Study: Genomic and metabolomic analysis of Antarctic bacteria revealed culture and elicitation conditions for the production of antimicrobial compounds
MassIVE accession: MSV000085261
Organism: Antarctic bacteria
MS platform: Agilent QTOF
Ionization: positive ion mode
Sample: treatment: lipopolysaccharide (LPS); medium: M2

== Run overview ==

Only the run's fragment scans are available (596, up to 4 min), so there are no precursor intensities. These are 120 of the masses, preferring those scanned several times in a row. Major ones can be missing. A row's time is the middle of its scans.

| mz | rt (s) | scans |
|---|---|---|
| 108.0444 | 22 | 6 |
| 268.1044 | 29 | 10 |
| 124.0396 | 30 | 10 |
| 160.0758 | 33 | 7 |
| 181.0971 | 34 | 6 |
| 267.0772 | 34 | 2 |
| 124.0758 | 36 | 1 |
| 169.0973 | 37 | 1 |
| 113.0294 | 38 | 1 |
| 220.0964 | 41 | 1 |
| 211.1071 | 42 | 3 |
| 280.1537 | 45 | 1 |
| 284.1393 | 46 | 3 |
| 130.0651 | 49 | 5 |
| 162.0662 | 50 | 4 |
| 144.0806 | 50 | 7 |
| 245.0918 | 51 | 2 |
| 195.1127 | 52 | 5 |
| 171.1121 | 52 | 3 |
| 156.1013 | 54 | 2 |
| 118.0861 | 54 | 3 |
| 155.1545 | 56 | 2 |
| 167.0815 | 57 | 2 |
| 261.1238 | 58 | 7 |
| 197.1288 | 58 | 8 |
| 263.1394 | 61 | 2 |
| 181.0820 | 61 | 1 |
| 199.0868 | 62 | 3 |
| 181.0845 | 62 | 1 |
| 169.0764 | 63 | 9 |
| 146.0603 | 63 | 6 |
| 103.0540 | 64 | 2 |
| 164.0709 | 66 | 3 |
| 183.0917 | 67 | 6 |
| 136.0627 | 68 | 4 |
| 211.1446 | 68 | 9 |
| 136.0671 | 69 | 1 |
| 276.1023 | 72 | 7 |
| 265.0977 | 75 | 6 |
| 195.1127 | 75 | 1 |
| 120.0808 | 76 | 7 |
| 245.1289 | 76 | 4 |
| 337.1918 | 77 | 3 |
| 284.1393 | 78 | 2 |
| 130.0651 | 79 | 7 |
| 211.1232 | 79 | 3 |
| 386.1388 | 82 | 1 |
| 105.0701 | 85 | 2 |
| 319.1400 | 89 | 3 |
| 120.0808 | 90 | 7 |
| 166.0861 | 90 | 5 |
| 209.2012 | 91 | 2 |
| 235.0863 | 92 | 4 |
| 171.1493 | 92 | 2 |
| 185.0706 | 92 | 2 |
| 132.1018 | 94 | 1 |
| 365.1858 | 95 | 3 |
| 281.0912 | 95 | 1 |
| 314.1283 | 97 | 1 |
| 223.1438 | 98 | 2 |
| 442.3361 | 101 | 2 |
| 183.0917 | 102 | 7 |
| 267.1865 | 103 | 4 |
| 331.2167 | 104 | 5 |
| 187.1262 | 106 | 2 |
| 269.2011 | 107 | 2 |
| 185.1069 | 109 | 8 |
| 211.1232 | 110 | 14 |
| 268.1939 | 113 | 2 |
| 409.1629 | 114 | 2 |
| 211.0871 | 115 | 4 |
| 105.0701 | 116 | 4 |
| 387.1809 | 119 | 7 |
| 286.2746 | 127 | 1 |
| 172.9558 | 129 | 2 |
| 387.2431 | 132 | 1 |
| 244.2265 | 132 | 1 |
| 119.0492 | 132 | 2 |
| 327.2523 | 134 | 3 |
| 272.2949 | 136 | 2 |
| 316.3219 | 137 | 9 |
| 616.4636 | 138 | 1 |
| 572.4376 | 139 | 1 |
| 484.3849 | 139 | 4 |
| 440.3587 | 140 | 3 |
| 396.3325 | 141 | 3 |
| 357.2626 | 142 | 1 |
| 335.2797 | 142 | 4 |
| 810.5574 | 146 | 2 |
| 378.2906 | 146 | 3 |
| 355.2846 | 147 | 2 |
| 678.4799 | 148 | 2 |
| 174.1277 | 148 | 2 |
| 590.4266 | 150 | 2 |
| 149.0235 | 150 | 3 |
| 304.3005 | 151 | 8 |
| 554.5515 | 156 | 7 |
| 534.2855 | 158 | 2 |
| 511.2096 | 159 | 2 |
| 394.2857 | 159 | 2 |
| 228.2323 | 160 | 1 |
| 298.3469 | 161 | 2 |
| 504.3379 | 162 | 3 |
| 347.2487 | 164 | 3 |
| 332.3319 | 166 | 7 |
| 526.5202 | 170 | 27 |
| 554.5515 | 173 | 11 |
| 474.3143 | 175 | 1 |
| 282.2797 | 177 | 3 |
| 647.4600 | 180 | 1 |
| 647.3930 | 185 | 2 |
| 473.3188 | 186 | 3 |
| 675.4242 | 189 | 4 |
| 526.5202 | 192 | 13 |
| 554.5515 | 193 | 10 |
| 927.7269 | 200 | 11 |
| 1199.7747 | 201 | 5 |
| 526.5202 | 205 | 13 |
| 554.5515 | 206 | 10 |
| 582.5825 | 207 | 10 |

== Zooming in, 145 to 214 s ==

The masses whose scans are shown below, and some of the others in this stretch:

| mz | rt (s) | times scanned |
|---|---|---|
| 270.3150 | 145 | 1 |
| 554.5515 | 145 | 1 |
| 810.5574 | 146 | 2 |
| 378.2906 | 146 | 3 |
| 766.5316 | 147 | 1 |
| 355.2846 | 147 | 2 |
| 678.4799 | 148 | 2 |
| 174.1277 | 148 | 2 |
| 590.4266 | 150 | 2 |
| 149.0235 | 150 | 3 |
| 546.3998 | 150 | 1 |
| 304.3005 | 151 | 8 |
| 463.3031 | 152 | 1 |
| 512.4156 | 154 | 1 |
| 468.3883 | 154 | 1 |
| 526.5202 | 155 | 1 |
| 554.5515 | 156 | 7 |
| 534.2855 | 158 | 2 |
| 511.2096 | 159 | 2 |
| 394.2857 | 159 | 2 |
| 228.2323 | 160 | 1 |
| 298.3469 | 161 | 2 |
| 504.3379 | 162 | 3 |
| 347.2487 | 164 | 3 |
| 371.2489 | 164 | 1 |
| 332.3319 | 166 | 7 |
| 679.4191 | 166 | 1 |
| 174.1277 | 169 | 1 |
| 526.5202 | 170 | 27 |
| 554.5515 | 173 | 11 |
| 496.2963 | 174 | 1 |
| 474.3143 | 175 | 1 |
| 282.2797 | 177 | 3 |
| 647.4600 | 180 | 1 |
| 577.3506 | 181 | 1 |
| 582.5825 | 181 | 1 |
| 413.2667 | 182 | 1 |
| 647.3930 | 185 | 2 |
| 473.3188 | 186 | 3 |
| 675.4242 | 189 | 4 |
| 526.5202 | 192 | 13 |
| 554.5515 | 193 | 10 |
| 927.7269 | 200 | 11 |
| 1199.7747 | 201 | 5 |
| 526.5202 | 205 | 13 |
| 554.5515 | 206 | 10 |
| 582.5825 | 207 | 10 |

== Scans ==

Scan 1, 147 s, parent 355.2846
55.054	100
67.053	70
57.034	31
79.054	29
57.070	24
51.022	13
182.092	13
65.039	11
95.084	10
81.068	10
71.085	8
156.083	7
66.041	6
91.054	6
Ion formula C21H39O4+; adduct and structure open. Estimated probability 1.00.
Fragment ions:
m/z 51.022 C4H3+
m/z 55.054 C4H7+
m/z 57.034 C3H5O+
m/z 57.070 C4H9+
m/z 65.039 C5H5+
m/z 67.053 C5H7+
m/z 71.085 C5H11+
m/z 79.054 C6H7+
m/z 81.068 C6H9+
m/z 91.054 C7H7+
m/z 95.084 C7H11+

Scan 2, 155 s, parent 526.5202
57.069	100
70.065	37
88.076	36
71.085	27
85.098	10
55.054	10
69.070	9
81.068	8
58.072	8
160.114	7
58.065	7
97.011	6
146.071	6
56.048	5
Ion formula C33H68NO3+; adduct and structure open. Estimated probability 0.96.
Fragment ions:
m/z 55.054 C4H7+
m/z 57.069 C4H9+
m/z 69.070 C5H9+
m/z 71.085 C5H11+

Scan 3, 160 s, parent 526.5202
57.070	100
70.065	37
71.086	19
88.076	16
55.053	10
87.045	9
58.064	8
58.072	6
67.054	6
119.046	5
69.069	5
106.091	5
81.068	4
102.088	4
Ion formula C33H68NO3+; adduct and structure open. Estimated probability 0.96.
Fragment ions:
m/z 55.053 C4H7+
m/z 57.070 C4H9+
m/z 67.054 C5H7+
m/z 69.069 C5H9+
m/z 71.086 C5H11+
m/z 81.068 C6H9+
m/z 87.045 C4H7O2+

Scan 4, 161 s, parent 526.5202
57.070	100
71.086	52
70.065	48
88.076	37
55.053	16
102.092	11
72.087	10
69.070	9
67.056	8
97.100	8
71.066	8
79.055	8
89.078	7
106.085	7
Ion formula C33H68NO3+; adduct and structure open. Estimated probability 0.96.
Fragment ions:
m/z 55.053 C4H7+
m/z 57.070 C4H9+
m/z 69.070 C5H9+
m/z 71.086 C5H11+
m/z 79.055 C6H7+
m/z 97.100 C7H13+

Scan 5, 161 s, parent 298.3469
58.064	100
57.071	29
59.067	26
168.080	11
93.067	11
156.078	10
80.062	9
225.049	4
Ion formula C20H44N+; adduct and structure open. Estimated probability 0.91.
Fragment ions:
m/z 57.071 C4H9+
m/z 58.064 C3H8N+

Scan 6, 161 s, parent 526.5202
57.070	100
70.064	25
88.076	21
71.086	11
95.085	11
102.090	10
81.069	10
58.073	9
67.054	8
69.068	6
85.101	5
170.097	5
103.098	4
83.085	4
Ion formula C33H68NO3+; adduct and structure open. Estimated probability 0.96.
Fragment ions:
m/z 57.070 C4H9+
m/z 67.054 C5H7+
m/z 69.068 C5H9+
m/z 71.086 C5H11+
m/z 81.069 C6H9+
m/z 83.085 C6H11+
m/z 85.101 C6H13+
m/z 95.085 C7H11+

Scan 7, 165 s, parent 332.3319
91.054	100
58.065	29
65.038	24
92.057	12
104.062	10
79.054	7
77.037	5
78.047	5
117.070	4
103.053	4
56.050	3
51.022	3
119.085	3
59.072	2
Benzyl-dimethyl-tetradecylammonium, CCCCCCCCCCCCCC[N+](C)(C)Cc1ccccc1 or a close isomer (C23H42N, [M]+). Estimated probability 0.92.
Fragment ions:
m/z 58.065 C3H8N+
m/z 65.038 C5H5+
m/z 77.037 C6H5+
m/z 79.054 C6H7+
m/z 91.054 C7H7+

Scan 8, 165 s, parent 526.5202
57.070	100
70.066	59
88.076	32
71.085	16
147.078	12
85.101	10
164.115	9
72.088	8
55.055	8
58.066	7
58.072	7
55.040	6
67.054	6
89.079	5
Ion formula C33H68NO3+; adduct and structure open. Estimated probability 0.96.
Fragment ions:
m/z 55.055 C4H7+
m/z 57.070 C4H9+
m/z 67.054 C5H7+
m/z 71.085 C5H11+
m/z 85.101 C6H13+

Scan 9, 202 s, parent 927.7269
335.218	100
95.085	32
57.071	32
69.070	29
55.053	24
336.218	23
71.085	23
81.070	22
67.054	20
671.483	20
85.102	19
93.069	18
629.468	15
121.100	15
Tentative composition C55H100NaO9+.
Fragment ions:
m/z 55.053 C4H7+
m/z 57.071 C4H9+
m/z 67.054 C5H7+
m/z 69.070 C5H9+
m/z 71.085 C5H11+
m/z 81.070 C6H9+
m/z 85.102 C6H13+
m/z 93.069 C7H9+
m/z 95.085 C7H11+
m/z 629.468 C37H66NaO6+
m/z 671.483 C39H68NaO7+

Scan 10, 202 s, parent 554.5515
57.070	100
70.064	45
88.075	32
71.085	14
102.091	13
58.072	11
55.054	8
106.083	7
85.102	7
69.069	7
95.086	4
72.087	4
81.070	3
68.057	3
Tentative composition C35H72NO3+. Estimated probability 0.88.
Fragment ions:
m/z 55.054 C4H7+
m/z 57.070 C4H9+
m/z 69.069 C5H9+
m/z 71.085 C5H11+
m/z 85.102 C6H13+
m/z 95.086 C7H11+

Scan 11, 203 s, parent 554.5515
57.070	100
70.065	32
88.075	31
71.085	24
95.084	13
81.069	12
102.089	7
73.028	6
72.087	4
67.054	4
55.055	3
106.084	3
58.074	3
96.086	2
Tentative composition C35H72NO3+. Estimated probability 0.88.
Fragment ions:
m/z 57.070 C4H9+
m/z 71.085 C5H11+
m/z 73.028 C3H5O2+
m/z 81.069 C6H9+
m/z 95.084 C7H11+

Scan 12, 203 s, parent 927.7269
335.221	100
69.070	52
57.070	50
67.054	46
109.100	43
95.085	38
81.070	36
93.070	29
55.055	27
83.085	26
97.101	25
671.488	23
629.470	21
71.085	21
Tentative composition C55H100NaO9+.
Fragment ions:
m/z 55.055 C4H7+
m/z 57.070 C4H9+
m/z 67.054 C5H7+
m/z 69.070 C5H9+
m/z 71.085 C5H11+
m/z 81.070 C6H9+
m/z 83.085 C6H11+
m/z 93.070 C7H9+
m/z 95.085 C7H11+
m/z 97.101 C7H13+
m/z 671.488 C39H68NaO7+

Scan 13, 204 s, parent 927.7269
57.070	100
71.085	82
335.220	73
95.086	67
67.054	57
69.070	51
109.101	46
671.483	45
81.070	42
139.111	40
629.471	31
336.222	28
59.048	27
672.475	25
Tentative composition C55H100NaO9+.
Fragment ions:
m/z 57.070 C4H9+
m/z 59.048 C3H7O+
m/z 67.054 C5H7+
m/z 69.070 C5H9+
m/z 71.085 C5H11+
m/z 81.070 C6H9+
m/z 95.086 C7H11+
m/z 109.101 C8H13+
m/z 139.111 C9H15O+
m/z 671.483 C39H68NaO7+

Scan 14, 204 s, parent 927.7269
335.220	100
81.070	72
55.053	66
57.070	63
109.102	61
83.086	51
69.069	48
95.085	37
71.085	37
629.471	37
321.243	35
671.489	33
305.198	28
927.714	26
Tentative composition C55H100NaO9+.
Fragment ions:
m/z 55.053 C4H7+
m/z 57.070 C4H9+
m/z 69.069 C5H9+
m/z 71.085 C5H11+
m/z 81.070 C6H9+
m/z 83.086 C6H11+
m/z 95.085 C7H11+
m/z 109.102 C8H13+
m/z 321.243 C20H33O3+
m/z 671.489 C39H68NaO7+
m/z 927.714 precursor

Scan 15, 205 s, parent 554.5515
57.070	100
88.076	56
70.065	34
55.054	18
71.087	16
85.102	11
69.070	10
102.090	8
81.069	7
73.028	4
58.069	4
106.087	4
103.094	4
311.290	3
Tentative composition C35H72NO3+. Estimated probability 0.88.
Fragment ions:
m/z 55.054 C4H7+
m/z 57.070 C4H9+
m/z 69.070 C5H9+
m/z 71.087 C5H11+
m/z 73.028 C3H5O2+
m/z 81.069 C6H9+
m/z 85.102 C6H13+

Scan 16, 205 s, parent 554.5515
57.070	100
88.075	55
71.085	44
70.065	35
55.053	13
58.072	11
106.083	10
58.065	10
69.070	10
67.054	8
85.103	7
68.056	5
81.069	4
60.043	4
Tentative composition C35H72NO3+. Estimated probability 0.88.
Fragment ions:
m/z 55.053 C4H7+
m/z 57.070 C4H9+
m/z 67.054 C5H7+
m/z 69.070 C5H9+
m/z 71.085 C5H11+
m/z 81.069 C6H9+

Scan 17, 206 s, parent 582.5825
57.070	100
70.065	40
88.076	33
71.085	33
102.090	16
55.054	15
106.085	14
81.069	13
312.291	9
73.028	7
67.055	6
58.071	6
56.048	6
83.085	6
Formula candidates: C37H76NO3+, score 0.55. If right, neutral C37H75NO3, [M+H]+. Under C37H76NO3+: peaks explained: 312.291 C19H38NO2+, 106.085 C4H12NO2+, 102.090 C5H12NO+, 88.076 C4H10NO+, 83.085 C6H11+, 81.069 C6H9+, 73.028 C3H5O2+, 71.085 C5H11+, 70.065 C4H8N+, 67.055 C5H7+, 57.070 C4H9+, 56.048 C3H6N+, 55.054 C4H7+.

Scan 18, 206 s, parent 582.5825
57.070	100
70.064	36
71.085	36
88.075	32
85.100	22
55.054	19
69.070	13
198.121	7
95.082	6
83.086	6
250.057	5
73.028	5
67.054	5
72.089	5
Formula candidates: C37H76NO3+, score 0.54. If right, neutral C37H75NO3, [M+H]+. Under C37H76NO3+: assigned product ions: 88.075 C4H10NO+, 85.100 C6H13+, 83.086 C6H11+, 73.028 C3H5O2+, 71.085 C5H11+, 70.064 C4H8N+, 69.070 C5H9+, 67.054 C5H7+, 57.070 C4H9+, 55.054 C4H7+.

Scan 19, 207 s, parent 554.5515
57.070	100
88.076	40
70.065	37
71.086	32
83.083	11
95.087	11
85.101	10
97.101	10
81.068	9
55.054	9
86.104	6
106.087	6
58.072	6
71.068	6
Tentative composition C35H72NO3+. Estimated probability 0.88.
Fragment ions:
m/z 55.054 C4H7+
m/z 57.070 C4H9+
m/z 71.086 C5H11+
m/z 81.068 C6H9+
m/z 85.101 C6H13+
m/z 95.087 C7H11+
m/z 97.101 C7H13+

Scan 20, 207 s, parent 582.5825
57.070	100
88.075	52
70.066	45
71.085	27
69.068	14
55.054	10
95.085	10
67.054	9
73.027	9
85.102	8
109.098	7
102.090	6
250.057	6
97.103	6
Formula candidates: C37H76NO3+, score 0.61. If right, neutral C37H75NO3, [M+H]+. Under C37H76NO3+: assigned ions: 102.090 C5H12NO+, 95.085 C7H11+, 88.075 C4H10NO+, 85.102 C6H13+, 73.027 C3H5O2+, 71.085 C5H11+, 70.066 C4H8N+, 69.068 C5H9+, 67.054 C5H7+, 57.070 C4H9+, 55.054 C4H7+.

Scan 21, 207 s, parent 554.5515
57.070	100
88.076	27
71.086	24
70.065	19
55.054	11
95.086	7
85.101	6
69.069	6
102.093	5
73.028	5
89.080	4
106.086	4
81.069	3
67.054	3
Tentative composition C35H72NO3+. Estimated probability 0.88.
Fragment ions:
m/z 55.054 C4H7+
m/z 57.070 C4H9+
m/z 69.069 C5H9+
m/z 71.086 C5H11+
m/z 73.028 C3H5O2+
m/z 85.101 C6H13+
m/z 95.086 C7H11+

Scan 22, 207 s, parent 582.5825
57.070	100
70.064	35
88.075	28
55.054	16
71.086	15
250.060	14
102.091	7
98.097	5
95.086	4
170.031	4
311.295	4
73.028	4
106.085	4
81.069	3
Formula candidates: C37H76NO3+, score 0.55. If right, neutral C37H75NO3, [M+H]+. Under C37H76NO3+: fragments: 102.091 C5H12NO+, 98.097 C6H12N+, 95.086 C7H11+, 88.075 C4H10NO+, 71.086 C5H11+, 70.064 C4H8N+, 57.070 C4H9+, 55.054 C4H7+.

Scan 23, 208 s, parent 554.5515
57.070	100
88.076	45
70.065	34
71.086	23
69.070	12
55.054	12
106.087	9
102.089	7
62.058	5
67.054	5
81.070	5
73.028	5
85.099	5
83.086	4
Tentative composition C35H72NO3+. Estimated probability 0.88.
Fragment ions:
m/z 55.054 C4H7+
m/z 57.070 C4H9+
m/z 67.054 C5H7+
m/z 69.070 C5H9+
m/z 71.086 C5H11+
m/z 73.028 C3H5O2+
m/z 81.070 C6H9+
m/z 83.086 C6H11+

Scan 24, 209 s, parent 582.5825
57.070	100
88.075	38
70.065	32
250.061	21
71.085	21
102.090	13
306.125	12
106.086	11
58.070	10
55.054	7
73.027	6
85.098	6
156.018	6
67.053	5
Formula candidates: C37H76NO3+, score 0.54. If right, neutral C37H75NO3, [M+H]+. Under C37H76NO3+: assigned product ions: 106.086 C4H12NO2+, 102.090 C5H12NO+, 88.075 C4H10NO+, 73.027 C3H5O2+, 71.085 C5H11+, 70.065 C4H8N+, 67.053 C5H7+, 57.070 C4H9+, 55.054 C4H7+.

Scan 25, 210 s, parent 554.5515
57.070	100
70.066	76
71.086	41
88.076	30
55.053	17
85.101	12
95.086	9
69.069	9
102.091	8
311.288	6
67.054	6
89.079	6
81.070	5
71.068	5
Tentative composition C35H72NO3+. Estimated probability 0.88.
Fragment ions:
m/z 55.053 C4H7+
m/z 57.070 C4H9+
m/z 67.054 C5H7+
m/z 69.069 C5H9+
m/z 71.086 C5H11+
m/z 81.070 C6H9+
m/z 85.101 C6H13+
m/z 95.086 C7H11+

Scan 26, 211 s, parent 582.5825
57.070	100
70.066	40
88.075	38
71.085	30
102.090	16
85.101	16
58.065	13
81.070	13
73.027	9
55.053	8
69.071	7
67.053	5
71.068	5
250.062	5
Formula candidates: C37H76NO3+, score 0.56. If right, neutral C37H75NO3, [M+H]+. Under C37H76NO3+: assigned product ions: 102.090 C5H12NO+, 88.075 C4H10NO+, 85.101 C6H13+, 81.070 C6H9+, 73.027 C3H5O2+, 71.085 C5H11+, 70.066 C4H8N+, 69.071 C5H9+, 67.053 C5H7+, 58.065 C3H8N+, 57.070 C4H9+, 55.053 C4H7+.

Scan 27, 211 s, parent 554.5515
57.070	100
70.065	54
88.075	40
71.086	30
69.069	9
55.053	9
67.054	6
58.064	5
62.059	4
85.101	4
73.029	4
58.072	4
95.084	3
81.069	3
Tentative composition C35H72NO3+. Estimated probability 0.88.
Fragment ions:
m/z 55.053 C4H7+
m/z 57.070 C4H9+
m/z 67.054 C5H7+
m/z 69.069 C5H9+
m/z 71.086 C5H11+
m/z 85.101 C6H13+

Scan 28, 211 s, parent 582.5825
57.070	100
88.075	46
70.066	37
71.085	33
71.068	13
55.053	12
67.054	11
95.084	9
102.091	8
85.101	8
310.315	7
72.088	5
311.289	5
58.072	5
Formula candidates: C37H76NO3+, score 0.62. If right, neutral C37H75NO3, [M+H]+. Under C37H76NO3+: assigned product ions: 102.091 C5H12NO+, 95.084 C7H11+, 88.075 C4H10NO+, 85.101 C6H13+, 71.085 C5H11+, 70.066 C4H8N+, 67.054 C5H7+, 57.070 C4H9+, 55.053 C4H7+.

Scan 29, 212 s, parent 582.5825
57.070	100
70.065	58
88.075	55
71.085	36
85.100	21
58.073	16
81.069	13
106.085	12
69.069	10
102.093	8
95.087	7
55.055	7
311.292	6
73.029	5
Formula candidates: C37H76NO3+, score 0.62. If right, neutral C37H75NO3, [M+H]+. Under C37H76NO3+: assigned ions: 311.292 C20H39O2+, 106.085 C4H12NO2+, 88.075 C4H10NO+, 85.100 C6H13+, 81.069 C6H9+, 73.029 C3H5O2+, 71.085 C5H11+, 70.065 C4H8N+, 69.069 C5H9+, 57.070 C4H9+, 55.055 C4H7+.

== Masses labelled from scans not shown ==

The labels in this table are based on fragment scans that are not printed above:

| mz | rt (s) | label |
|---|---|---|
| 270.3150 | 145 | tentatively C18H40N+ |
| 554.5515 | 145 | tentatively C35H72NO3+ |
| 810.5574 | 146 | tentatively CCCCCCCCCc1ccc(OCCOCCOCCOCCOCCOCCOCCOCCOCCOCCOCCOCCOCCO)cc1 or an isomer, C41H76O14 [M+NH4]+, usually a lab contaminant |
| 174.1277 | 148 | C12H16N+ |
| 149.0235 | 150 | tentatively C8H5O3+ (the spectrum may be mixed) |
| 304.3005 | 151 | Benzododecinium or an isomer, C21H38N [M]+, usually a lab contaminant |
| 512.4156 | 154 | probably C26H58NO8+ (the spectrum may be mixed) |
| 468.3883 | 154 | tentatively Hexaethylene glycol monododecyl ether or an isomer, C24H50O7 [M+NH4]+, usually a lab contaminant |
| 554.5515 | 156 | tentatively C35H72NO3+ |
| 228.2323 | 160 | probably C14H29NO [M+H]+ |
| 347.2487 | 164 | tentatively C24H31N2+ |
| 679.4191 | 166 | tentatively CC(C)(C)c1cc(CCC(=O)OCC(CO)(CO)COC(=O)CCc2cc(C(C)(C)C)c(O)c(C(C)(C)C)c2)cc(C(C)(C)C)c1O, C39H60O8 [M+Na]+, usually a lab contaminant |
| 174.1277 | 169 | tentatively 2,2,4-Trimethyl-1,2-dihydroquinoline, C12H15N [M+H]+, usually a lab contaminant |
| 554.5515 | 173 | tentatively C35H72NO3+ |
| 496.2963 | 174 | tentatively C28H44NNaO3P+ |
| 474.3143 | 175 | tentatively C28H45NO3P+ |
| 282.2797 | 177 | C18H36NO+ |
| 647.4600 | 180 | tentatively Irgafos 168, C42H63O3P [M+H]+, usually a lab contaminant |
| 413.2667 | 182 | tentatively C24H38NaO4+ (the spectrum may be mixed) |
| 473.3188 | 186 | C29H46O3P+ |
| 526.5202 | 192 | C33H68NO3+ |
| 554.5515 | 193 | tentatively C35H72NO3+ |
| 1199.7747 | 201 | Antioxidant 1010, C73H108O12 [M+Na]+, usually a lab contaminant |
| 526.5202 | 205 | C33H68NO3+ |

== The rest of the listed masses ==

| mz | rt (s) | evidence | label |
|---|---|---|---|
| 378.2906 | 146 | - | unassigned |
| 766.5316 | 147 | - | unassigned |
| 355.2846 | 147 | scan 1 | C21H39O4+ |
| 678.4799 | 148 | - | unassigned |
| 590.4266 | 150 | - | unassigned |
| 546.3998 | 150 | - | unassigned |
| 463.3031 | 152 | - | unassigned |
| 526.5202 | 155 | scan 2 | C33H68NO3+ |
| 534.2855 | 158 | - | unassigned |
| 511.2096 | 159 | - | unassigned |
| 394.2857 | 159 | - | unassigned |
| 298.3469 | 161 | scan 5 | C20H44N+ |
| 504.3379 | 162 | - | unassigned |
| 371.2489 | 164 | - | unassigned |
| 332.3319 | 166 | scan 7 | Benzyl-dimethyl-tetradecylammonium or an isomer, C23H42N [M]+, usually a lab contaminant |
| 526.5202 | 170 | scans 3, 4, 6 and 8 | C33H68NO3+ |
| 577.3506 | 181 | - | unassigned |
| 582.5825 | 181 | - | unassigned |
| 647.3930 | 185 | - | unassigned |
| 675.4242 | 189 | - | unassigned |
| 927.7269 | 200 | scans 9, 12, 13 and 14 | tentatively C55H100NaO9+ |
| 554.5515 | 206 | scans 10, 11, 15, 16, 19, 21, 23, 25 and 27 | tentatively C35H72NO3+ |
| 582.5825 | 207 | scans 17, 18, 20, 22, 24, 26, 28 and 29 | unassigned |